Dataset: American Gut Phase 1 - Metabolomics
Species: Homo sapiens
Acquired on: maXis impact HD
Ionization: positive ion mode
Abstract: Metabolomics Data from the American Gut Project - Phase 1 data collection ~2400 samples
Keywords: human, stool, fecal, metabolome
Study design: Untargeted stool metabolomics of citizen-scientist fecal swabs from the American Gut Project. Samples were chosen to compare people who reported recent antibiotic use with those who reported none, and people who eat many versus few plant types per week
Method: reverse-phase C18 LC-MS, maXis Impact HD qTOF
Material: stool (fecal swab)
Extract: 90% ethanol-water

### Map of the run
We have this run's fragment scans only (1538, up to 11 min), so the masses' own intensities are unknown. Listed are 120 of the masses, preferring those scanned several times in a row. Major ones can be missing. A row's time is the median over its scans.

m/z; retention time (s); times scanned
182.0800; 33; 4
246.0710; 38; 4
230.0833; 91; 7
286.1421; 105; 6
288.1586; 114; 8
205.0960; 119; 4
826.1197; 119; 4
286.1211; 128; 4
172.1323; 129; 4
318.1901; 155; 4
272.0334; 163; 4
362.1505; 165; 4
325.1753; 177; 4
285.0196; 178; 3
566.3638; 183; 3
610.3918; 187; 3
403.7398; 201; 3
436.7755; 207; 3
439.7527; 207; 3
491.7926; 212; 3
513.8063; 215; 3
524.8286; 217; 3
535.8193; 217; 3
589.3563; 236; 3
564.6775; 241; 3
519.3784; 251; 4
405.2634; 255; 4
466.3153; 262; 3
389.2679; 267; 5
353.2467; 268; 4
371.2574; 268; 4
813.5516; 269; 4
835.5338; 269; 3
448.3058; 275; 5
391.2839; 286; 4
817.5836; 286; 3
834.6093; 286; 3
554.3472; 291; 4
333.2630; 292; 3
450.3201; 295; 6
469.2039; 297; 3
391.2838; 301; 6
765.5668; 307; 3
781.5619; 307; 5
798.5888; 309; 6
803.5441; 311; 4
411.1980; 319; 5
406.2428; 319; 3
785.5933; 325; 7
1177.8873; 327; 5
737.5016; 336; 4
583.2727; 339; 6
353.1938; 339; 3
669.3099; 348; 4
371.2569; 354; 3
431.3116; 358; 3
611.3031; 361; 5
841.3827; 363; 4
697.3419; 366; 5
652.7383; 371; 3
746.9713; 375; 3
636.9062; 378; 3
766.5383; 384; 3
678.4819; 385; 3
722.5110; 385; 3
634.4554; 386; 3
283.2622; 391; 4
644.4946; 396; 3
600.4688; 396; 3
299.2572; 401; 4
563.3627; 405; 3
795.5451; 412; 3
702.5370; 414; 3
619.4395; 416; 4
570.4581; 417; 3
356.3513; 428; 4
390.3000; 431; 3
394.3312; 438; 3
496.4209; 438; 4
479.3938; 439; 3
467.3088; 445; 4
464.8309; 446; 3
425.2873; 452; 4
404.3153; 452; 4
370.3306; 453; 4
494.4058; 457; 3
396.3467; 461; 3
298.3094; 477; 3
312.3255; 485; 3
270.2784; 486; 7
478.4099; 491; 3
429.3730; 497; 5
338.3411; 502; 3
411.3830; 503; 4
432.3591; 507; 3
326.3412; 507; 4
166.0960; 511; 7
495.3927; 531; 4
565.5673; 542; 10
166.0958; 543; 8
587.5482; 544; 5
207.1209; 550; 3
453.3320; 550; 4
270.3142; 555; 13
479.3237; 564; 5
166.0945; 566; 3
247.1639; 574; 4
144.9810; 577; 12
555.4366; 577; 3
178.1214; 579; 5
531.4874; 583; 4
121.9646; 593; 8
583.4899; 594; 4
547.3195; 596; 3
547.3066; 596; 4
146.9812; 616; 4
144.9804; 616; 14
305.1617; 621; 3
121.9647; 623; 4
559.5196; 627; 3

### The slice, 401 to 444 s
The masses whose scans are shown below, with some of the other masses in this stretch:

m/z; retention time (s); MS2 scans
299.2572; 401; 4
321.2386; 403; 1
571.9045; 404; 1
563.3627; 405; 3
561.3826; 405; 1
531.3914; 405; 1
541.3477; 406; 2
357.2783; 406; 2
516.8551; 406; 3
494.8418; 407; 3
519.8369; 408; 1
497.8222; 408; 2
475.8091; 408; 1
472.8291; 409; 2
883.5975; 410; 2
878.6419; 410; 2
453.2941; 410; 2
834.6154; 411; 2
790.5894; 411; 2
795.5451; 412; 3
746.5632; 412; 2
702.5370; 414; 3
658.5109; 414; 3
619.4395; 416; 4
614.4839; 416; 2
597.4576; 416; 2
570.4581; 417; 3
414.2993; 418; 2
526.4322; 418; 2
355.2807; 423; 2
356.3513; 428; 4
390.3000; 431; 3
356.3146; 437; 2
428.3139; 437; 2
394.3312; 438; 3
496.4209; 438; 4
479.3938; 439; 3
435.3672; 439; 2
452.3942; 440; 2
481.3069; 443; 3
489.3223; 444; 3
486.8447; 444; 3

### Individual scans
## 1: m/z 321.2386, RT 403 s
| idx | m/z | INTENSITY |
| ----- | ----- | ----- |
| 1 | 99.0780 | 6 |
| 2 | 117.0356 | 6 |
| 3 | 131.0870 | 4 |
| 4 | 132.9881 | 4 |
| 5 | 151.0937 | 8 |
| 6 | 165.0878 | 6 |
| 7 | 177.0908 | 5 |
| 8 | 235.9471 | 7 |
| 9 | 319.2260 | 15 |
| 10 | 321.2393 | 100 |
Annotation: Best ion formula, uncertain: C18H34NaO3+. This scan alone may not settle the call.

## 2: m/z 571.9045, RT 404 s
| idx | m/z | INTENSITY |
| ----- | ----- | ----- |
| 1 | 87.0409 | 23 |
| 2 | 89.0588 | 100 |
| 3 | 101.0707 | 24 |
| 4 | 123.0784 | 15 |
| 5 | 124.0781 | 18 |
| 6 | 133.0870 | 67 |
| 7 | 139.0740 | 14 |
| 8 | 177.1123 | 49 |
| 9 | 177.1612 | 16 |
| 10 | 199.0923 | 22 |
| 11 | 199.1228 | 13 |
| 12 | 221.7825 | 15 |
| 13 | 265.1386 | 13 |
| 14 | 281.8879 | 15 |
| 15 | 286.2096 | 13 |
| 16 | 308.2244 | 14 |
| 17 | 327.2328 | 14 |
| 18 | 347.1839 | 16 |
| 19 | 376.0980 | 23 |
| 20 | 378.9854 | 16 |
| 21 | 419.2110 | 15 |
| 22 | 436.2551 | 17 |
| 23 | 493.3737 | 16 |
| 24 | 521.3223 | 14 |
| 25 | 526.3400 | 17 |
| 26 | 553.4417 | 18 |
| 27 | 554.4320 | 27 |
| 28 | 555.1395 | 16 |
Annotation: By mass alone: 101.0707 C4H9N2O+, 89.0588 C4H9O2+.

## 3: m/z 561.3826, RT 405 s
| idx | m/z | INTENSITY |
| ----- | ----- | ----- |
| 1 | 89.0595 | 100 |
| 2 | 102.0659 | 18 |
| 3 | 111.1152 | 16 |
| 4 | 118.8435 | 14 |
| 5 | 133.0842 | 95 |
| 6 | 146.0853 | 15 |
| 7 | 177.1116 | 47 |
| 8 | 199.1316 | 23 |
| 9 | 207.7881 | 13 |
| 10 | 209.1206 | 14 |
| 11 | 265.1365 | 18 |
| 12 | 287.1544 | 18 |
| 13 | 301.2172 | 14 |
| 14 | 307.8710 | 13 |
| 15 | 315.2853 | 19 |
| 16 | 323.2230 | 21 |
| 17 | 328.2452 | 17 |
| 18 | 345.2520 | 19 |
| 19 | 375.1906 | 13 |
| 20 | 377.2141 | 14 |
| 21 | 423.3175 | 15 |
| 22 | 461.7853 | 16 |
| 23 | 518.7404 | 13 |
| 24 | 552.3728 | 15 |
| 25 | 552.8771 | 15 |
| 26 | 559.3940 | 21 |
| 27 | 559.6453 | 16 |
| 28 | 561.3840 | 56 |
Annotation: By mass alone: 111.1152 C8H15+, 89.0595 C4H9O2+.

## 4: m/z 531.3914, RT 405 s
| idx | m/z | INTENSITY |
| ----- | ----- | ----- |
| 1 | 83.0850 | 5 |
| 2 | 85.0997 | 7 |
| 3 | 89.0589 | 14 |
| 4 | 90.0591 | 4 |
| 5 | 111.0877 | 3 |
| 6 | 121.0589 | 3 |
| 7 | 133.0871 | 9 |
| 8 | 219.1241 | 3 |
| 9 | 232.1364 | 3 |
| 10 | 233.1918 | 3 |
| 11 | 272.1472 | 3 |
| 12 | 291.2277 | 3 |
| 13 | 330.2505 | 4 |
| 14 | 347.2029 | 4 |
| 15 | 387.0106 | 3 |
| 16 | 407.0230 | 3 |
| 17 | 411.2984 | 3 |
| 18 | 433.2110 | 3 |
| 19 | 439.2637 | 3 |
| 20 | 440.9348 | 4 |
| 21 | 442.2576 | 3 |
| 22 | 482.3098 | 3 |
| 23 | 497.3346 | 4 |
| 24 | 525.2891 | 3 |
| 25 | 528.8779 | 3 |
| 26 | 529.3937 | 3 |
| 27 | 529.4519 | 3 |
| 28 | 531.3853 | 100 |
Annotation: Best ion formula, uncertain: C27H56NaO8+. Another ion of the same compound would help confirm this.

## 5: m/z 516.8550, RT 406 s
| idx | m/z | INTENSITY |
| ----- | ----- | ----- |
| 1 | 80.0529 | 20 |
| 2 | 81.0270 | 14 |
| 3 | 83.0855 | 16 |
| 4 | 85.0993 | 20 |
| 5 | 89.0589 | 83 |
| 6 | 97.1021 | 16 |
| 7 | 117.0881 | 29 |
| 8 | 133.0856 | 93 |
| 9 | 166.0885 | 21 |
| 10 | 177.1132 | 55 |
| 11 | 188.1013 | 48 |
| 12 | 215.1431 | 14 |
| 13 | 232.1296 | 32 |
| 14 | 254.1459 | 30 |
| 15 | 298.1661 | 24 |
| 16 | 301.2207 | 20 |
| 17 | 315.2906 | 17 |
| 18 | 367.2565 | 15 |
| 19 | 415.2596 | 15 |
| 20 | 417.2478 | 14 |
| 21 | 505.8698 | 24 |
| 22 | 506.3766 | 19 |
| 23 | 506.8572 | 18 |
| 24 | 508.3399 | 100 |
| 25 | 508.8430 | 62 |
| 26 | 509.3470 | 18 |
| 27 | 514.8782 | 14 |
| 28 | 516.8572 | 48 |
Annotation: By mass alone: 97.1021 C7H13+, 89.0589 C4H9O2+, 85.0993 C6H13+, 83.0855 C6H11+.

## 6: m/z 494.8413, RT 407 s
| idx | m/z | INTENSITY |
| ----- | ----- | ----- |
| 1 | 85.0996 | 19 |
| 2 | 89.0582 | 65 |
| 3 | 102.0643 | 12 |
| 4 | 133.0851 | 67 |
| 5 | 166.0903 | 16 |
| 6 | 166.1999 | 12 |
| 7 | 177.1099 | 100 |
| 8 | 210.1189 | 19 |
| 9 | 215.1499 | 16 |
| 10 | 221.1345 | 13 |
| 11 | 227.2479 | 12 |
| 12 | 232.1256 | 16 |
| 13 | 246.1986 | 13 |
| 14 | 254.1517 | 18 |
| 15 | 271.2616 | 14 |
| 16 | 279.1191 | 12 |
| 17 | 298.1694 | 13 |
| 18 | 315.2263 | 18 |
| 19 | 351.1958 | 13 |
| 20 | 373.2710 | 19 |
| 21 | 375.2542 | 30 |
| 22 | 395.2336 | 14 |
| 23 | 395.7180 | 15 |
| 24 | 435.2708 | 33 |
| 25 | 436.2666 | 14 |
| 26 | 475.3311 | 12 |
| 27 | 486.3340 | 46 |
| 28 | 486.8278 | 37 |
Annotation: By mass alone: 102.0643 C3H8N3O+, 89.0582 C4H9O2+, 85.0996 C6H13+.

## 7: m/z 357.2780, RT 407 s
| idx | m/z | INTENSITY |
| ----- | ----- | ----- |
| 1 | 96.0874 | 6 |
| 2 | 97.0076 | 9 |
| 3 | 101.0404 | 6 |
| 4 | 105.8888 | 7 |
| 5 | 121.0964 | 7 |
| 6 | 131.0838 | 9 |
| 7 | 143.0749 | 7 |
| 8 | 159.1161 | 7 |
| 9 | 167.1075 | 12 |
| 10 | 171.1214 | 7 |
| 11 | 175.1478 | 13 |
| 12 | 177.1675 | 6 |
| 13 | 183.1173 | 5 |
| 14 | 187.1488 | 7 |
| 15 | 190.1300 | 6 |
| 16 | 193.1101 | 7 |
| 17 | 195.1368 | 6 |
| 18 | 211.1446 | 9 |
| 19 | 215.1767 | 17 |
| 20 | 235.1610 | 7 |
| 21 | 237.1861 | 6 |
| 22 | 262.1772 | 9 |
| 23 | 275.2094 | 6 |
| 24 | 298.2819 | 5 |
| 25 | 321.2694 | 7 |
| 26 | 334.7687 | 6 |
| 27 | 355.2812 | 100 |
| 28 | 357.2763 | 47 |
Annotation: Composition C24H37O2+; not identified further. This scan alone may not settle the call.

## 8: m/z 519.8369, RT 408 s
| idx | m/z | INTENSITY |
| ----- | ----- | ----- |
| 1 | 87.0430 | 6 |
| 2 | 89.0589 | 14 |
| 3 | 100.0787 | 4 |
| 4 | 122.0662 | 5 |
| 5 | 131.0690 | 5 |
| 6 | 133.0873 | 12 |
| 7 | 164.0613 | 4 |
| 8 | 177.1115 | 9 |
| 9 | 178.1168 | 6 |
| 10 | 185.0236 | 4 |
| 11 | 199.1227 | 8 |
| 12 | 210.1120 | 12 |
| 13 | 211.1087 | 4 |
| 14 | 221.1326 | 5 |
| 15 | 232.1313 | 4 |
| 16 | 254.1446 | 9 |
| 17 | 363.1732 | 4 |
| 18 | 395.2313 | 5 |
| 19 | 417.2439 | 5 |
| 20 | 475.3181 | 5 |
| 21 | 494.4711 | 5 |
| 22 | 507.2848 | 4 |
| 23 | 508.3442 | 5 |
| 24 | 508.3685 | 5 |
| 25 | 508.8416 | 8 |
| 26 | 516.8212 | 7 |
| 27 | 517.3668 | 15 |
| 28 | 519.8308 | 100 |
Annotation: By mass alone: 89.0589 C4H9O2+, 87.0430 C4H7O2+.

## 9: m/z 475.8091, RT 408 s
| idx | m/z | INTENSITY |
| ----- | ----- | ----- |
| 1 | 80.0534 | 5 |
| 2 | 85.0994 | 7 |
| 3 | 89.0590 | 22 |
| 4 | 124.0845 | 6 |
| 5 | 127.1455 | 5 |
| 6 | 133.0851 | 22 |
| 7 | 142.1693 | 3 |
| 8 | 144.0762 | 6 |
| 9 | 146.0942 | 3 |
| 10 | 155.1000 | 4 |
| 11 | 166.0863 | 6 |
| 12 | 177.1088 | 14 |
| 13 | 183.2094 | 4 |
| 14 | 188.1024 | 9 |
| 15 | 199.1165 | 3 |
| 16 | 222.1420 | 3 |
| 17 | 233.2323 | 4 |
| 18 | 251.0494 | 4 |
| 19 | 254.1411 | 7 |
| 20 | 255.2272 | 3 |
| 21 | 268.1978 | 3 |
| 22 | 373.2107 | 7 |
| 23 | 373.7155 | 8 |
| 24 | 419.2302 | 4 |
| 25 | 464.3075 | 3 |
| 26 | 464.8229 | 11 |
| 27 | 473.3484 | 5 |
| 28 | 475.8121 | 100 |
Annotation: By mass alone: 89.0590 C4H9O2+, 85.0994 C6H13+.

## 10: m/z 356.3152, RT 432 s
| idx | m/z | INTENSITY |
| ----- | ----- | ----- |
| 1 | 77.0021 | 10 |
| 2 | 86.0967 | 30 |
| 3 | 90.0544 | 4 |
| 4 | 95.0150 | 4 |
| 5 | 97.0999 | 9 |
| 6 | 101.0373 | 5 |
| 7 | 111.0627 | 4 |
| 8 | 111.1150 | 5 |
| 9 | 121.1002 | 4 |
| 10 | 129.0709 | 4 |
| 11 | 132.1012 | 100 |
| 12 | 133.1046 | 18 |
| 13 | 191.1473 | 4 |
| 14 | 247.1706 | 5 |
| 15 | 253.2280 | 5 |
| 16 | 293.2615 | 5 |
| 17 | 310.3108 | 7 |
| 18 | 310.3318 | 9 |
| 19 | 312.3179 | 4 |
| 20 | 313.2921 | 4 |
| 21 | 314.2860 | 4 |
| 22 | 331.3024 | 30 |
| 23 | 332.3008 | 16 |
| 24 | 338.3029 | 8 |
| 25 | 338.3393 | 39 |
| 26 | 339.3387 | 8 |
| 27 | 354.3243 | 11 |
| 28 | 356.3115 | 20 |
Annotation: Ion C21H42NO3+, likely [M+H]+ of C21H41NO3; structure open. Class: Carboxylic acids and derivatives.
Peaks: 356.3115 C21H42NO3+ (precursor); 338.3029 C21H40NO2+ (H2O lost); 310.3108 C20H40NO+ (CH2O2 lost); 132.1012 C6H14NO2+; 111.1150 C8H15+; 101.0373 C8H5+; 97.0999 C7H13+; 90.0544 C3H8NO2+; 86.0967 C5H12N+

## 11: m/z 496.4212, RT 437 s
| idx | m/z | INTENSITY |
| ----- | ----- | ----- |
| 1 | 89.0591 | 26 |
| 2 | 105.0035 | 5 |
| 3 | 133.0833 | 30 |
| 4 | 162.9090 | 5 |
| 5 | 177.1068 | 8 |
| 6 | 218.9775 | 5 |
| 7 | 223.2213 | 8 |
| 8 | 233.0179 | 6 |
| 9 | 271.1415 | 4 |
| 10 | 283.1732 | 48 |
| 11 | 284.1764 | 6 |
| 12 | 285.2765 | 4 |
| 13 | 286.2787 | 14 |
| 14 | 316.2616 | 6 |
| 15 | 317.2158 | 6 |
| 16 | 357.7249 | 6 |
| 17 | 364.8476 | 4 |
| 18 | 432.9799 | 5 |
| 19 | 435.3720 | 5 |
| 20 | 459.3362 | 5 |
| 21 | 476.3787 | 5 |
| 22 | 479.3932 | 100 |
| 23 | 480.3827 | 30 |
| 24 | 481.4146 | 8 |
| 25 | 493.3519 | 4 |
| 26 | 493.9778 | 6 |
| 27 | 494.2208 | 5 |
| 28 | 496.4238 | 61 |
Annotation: Mass differences fit NH3 to 479.3932. By mass alone: 89.0591 C4H9O2+.

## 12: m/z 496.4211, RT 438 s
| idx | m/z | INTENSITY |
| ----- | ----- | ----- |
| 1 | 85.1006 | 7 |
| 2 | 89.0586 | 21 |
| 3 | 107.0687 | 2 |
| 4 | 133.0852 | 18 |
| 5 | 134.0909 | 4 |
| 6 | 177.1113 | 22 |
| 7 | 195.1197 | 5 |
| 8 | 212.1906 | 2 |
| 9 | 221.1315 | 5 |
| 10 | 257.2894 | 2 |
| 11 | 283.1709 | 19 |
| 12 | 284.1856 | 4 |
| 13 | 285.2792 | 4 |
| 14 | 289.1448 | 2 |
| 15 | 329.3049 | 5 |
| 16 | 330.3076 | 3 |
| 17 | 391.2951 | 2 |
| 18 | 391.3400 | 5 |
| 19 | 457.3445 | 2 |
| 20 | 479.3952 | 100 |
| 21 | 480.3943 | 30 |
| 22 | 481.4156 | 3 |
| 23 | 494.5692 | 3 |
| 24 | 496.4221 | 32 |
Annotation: Tentatively 3,6,9,12,15,18-Hexaoxadotriacontan-1-ol, CCCCCCCCCCCCCCOCCOCCOCCOCCOCCOCCO or a related isomer (C26H54O7, [M+NH4]+).
Peaks: 496.4221 C26H58NO7+ (precursor); 479.3952 C26H55O7+ (NH3 lost); 391.3400 C22H47O5+; 283.1709 C12H27O7+; 195.1197 C8H19O5+; 85.1006 C6H13+

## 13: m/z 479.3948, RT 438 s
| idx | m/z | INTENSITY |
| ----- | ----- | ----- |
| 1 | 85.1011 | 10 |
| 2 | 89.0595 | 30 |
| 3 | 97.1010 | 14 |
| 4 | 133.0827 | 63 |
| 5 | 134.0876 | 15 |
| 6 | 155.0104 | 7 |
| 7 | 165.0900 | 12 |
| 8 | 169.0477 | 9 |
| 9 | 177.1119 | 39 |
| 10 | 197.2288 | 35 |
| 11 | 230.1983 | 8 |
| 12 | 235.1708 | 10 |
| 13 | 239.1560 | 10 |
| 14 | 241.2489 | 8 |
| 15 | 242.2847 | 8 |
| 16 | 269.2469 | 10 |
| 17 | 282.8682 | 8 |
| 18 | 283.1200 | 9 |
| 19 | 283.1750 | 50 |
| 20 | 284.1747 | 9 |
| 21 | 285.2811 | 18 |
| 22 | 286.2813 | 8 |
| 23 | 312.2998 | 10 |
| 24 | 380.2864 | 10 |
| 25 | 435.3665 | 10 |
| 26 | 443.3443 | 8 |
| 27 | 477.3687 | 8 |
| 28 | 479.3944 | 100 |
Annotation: Appears at about the same time as scan 12, and the two masses fit one molecule, C26H54O7, as [M+NH4]+ there and [M+H]+ here. That would make the ion C26H55O7+.

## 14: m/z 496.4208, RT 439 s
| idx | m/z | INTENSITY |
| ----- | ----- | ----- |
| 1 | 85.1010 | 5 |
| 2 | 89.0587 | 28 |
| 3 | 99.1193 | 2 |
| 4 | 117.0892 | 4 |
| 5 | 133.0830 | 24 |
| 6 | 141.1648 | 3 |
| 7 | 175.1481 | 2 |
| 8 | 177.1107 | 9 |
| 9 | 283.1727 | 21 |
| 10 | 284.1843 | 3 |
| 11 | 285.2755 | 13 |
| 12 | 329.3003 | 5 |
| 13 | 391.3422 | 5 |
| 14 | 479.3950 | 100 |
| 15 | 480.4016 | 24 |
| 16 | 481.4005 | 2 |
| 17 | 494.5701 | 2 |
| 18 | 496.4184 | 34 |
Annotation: Tentatively 3,6,9,12,15,18-Hexaoxadotriacontan-1-ol, CCCCCCCCCCCCCCOCCOCCOCCOCCOCCOCCO or a related isomer (C26H54O7, [M+NH4]+).
Peaks: 496.4184 C26H58NO7+ (precursor); 479.3950 C26H55O7+ (NH3 lost); 283.1727 C12H27O7+; 85.1010 C6H13+

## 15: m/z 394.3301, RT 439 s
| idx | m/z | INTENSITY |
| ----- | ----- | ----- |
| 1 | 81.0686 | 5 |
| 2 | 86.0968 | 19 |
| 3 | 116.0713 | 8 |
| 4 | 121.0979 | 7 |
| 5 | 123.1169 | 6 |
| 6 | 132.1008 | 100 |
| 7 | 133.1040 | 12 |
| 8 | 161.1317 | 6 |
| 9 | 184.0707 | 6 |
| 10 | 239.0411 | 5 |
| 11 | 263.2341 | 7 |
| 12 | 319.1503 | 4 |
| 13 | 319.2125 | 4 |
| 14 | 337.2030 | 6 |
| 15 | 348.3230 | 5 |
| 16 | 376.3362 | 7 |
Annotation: A weak lead: FA 18:2 amide of leucine, C24H43NO3, [M+H]+.
Peaks: 348.3230 C23H42NO+ (CH2O2 lost); 263.2341 C18H31O+; 161.1317 C12H17+; 132.1008 C6H14NO2+; 123.1169 C9H15+; 116.0713 C5H10NO2+; 86.0968 C5H12N+; 81.0686 C6H9+

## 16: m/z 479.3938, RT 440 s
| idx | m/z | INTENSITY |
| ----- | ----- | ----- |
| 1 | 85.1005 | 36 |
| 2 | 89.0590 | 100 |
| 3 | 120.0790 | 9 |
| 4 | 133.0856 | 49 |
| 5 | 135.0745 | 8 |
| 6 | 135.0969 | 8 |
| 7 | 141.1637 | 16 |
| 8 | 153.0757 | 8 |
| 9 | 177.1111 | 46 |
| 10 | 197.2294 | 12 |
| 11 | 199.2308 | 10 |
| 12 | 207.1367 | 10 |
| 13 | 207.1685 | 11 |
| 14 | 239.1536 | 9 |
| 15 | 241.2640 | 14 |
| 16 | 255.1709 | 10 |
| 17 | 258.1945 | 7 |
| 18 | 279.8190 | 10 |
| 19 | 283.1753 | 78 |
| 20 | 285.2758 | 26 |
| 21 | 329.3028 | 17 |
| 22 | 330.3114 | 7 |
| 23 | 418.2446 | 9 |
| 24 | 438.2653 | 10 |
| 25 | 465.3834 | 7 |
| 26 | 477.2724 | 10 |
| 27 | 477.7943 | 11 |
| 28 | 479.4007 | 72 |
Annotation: Elutes with scan 12, and the two masses fit one molecule, C26H54O7, as [M+NH4]+ there and [M+H]+ here. Going by this scan only: Ranked ion formulas (unconfirmed): C26H55O7+, score 0.51. The first would be C26H54O7 as [M+H]+. Assuming C26H55O7+: fragment formulas: 329.3028 C20H41O3+, 285.2758 C18H37O2+, 283.1753 C12H27O7+, 207.1367 C13H19O2+, 153.0757 C5H13O5+, 141.1637 C10H21+, 85.1005 C6H13+.

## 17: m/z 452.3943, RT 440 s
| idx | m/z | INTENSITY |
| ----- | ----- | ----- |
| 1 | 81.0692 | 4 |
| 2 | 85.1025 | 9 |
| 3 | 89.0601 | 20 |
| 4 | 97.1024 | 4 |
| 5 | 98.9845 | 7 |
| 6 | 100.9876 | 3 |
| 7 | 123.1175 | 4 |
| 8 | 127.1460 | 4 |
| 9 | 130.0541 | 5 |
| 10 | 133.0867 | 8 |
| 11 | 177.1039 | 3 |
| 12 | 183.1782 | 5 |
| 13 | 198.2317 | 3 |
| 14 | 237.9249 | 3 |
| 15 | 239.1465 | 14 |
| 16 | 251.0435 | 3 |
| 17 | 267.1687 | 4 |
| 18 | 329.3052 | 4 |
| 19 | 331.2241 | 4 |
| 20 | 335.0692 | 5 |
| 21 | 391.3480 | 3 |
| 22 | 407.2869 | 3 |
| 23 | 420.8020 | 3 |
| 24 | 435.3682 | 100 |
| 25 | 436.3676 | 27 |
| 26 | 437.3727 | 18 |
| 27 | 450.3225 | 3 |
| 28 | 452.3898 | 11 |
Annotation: Best ion formula, uncertain: C24H54NO6+. Another ion of the same compound would help confirm this.
Peaks: 452.3898 C24H54NO6+ (precursor); 435.3682 C24H51O6+ (NH3 lost); 239.1465 C10H23O6+; 123.1175 C9H15+; 81.0692 C6H9+

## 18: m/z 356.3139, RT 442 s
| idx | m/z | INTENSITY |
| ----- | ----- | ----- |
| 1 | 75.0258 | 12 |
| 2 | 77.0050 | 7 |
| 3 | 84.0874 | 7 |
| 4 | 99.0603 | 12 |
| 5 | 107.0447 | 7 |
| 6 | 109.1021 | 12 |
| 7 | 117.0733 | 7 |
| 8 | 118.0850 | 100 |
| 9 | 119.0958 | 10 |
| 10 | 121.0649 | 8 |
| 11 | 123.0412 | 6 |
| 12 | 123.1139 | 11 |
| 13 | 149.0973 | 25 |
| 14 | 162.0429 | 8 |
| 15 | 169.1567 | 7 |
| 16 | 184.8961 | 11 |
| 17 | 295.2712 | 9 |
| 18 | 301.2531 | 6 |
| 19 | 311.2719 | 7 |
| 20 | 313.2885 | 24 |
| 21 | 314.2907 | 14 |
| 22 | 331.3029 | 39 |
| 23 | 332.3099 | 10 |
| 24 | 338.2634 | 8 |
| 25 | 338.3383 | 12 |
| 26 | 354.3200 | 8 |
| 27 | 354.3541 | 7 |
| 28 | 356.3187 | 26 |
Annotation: Best ion formula, uncertain: C21H42NO3+.
Structure candidates for C21H41NO3 [M+H]+, most likely first: N-Palmitoyl valine, CCCCCCCCCCCCCCCC(=O)NC(C(=O)O)C(C)C, p=0.10; CCCCCCCCCCCCCCCC(=O)NC(CC)C(=O)OC, p=0.06; 2-(hexadecanoylamino)pentanoic acid, CCCCCCCCCCCCCCCC(=O)NC(CCC)C(=O)O, p=0.04; something else, p=0.80
Peaks: 169.1567 C11H21O+; 121.0649 C8H9O+; 118.0850 C5H12NO2+; 109.1021 C8H13+

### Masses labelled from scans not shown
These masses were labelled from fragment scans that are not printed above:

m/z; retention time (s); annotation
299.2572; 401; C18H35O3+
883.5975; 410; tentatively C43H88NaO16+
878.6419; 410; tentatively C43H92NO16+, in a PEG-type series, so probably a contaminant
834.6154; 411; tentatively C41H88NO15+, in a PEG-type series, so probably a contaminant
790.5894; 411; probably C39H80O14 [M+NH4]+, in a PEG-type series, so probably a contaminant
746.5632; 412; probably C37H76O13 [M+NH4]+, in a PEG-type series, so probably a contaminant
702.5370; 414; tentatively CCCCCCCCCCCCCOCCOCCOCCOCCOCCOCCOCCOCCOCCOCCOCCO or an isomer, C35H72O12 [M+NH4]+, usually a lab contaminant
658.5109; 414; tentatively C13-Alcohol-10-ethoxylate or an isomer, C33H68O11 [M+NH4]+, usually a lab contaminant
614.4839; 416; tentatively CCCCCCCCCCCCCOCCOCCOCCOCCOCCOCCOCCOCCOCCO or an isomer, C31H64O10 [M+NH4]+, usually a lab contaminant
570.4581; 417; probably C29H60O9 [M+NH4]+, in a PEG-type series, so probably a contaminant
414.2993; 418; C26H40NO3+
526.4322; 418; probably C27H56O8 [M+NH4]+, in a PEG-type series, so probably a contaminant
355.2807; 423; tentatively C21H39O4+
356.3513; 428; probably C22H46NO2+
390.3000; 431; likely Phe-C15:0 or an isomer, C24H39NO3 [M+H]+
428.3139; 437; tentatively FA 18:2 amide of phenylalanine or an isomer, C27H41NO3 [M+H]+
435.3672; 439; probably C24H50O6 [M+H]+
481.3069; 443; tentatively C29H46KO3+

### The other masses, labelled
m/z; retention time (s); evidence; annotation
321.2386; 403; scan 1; tentatively C18H34NaO3+
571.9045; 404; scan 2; unknown
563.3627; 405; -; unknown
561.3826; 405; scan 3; unknown
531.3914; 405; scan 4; tentatively C27H56NaO8+
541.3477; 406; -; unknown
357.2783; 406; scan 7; probably C24H37O2+
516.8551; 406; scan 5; unknown
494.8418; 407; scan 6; unknown
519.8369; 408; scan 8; unknown
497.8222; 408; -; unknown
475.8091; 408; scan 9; unknown
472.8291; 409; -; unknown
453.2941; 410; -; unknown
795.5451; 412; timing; probably [M+Na]+ of the molecule that gives 790.5894 (C39H80O14), in a PEG-type series, so probably a contaminant
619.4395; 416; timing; probably [M+Na]+ of the molecule that gives 614.4839 (tentatively CCCCCCCCCCCCCOCCOCCOCCOCCOCCOCCOCCOCCOCCO or an isomer), usually a lab contaminant
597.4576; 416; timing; probably [M+H]+ of the molecule that gives 614.4839 (tentatively CCCCCCCCCCCCCOCCOCCOCCOCCOCCOCCOCCOCCOCCO or an isomer), usually a lab contaminant
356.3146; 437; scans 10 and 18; probably C21H41NO3 [M+H]+
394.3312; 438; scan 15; tentatively FA 18:2 amide of leucine, C24H43NO3 [M+H]+
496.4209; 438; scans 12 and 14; tentatively 3,6,9,12,15,18-Hexaoxadotriacontan-1-ol or an isomer, C26H54O7 [M+NH4]+, usually a lab contaminant
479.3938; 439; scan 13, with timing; probably [M+H]+ of the molecule that gives 496.4209 (tentatively 3,6,9,12,15,18-Hexaoxadotriacontan-1-ol or an isomer), usually a lab contaminant
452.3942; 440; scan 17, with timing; probably [M+NH4]+ of the molecule that gives 435.3672 (C24H50O6)
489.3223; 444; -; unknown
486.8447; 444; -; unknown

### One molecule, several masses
- At 411 s, 2 masses probably come from one molecule, C39H80O14, in a PEG-type series, so probably a contaminant: 790.5894 [M+NH4]+ and 795.5451 [M+Na]+.
- At 416 s, 3 masses probably come from one molecule, tentatively CCCCCCCCCCCCCOCCOCCOCCOCCOCCOCCOCCOCCOCCO or an isomer (C31H64O10), usually a lab contaminant: 614.4839 [M+NH4]+, 597.4576 [M+H]+ and 619.4395 [M+Na]+.
- At 438 s, 2 masses probably come from one molecule, tentatively 3,6,9,12,15,18-Hexaoxadotriacontan-1-ol or an isomer (C26H54O7), usually a lab contaminant: 496.4209 [M+NH4]+ and 479.3938 [M+H]+.
- At 439 s, 2 masses probably come from one molecule, C24H50O6: 435.3672 [M+H]+ and 452.3942 [M+NH4]+.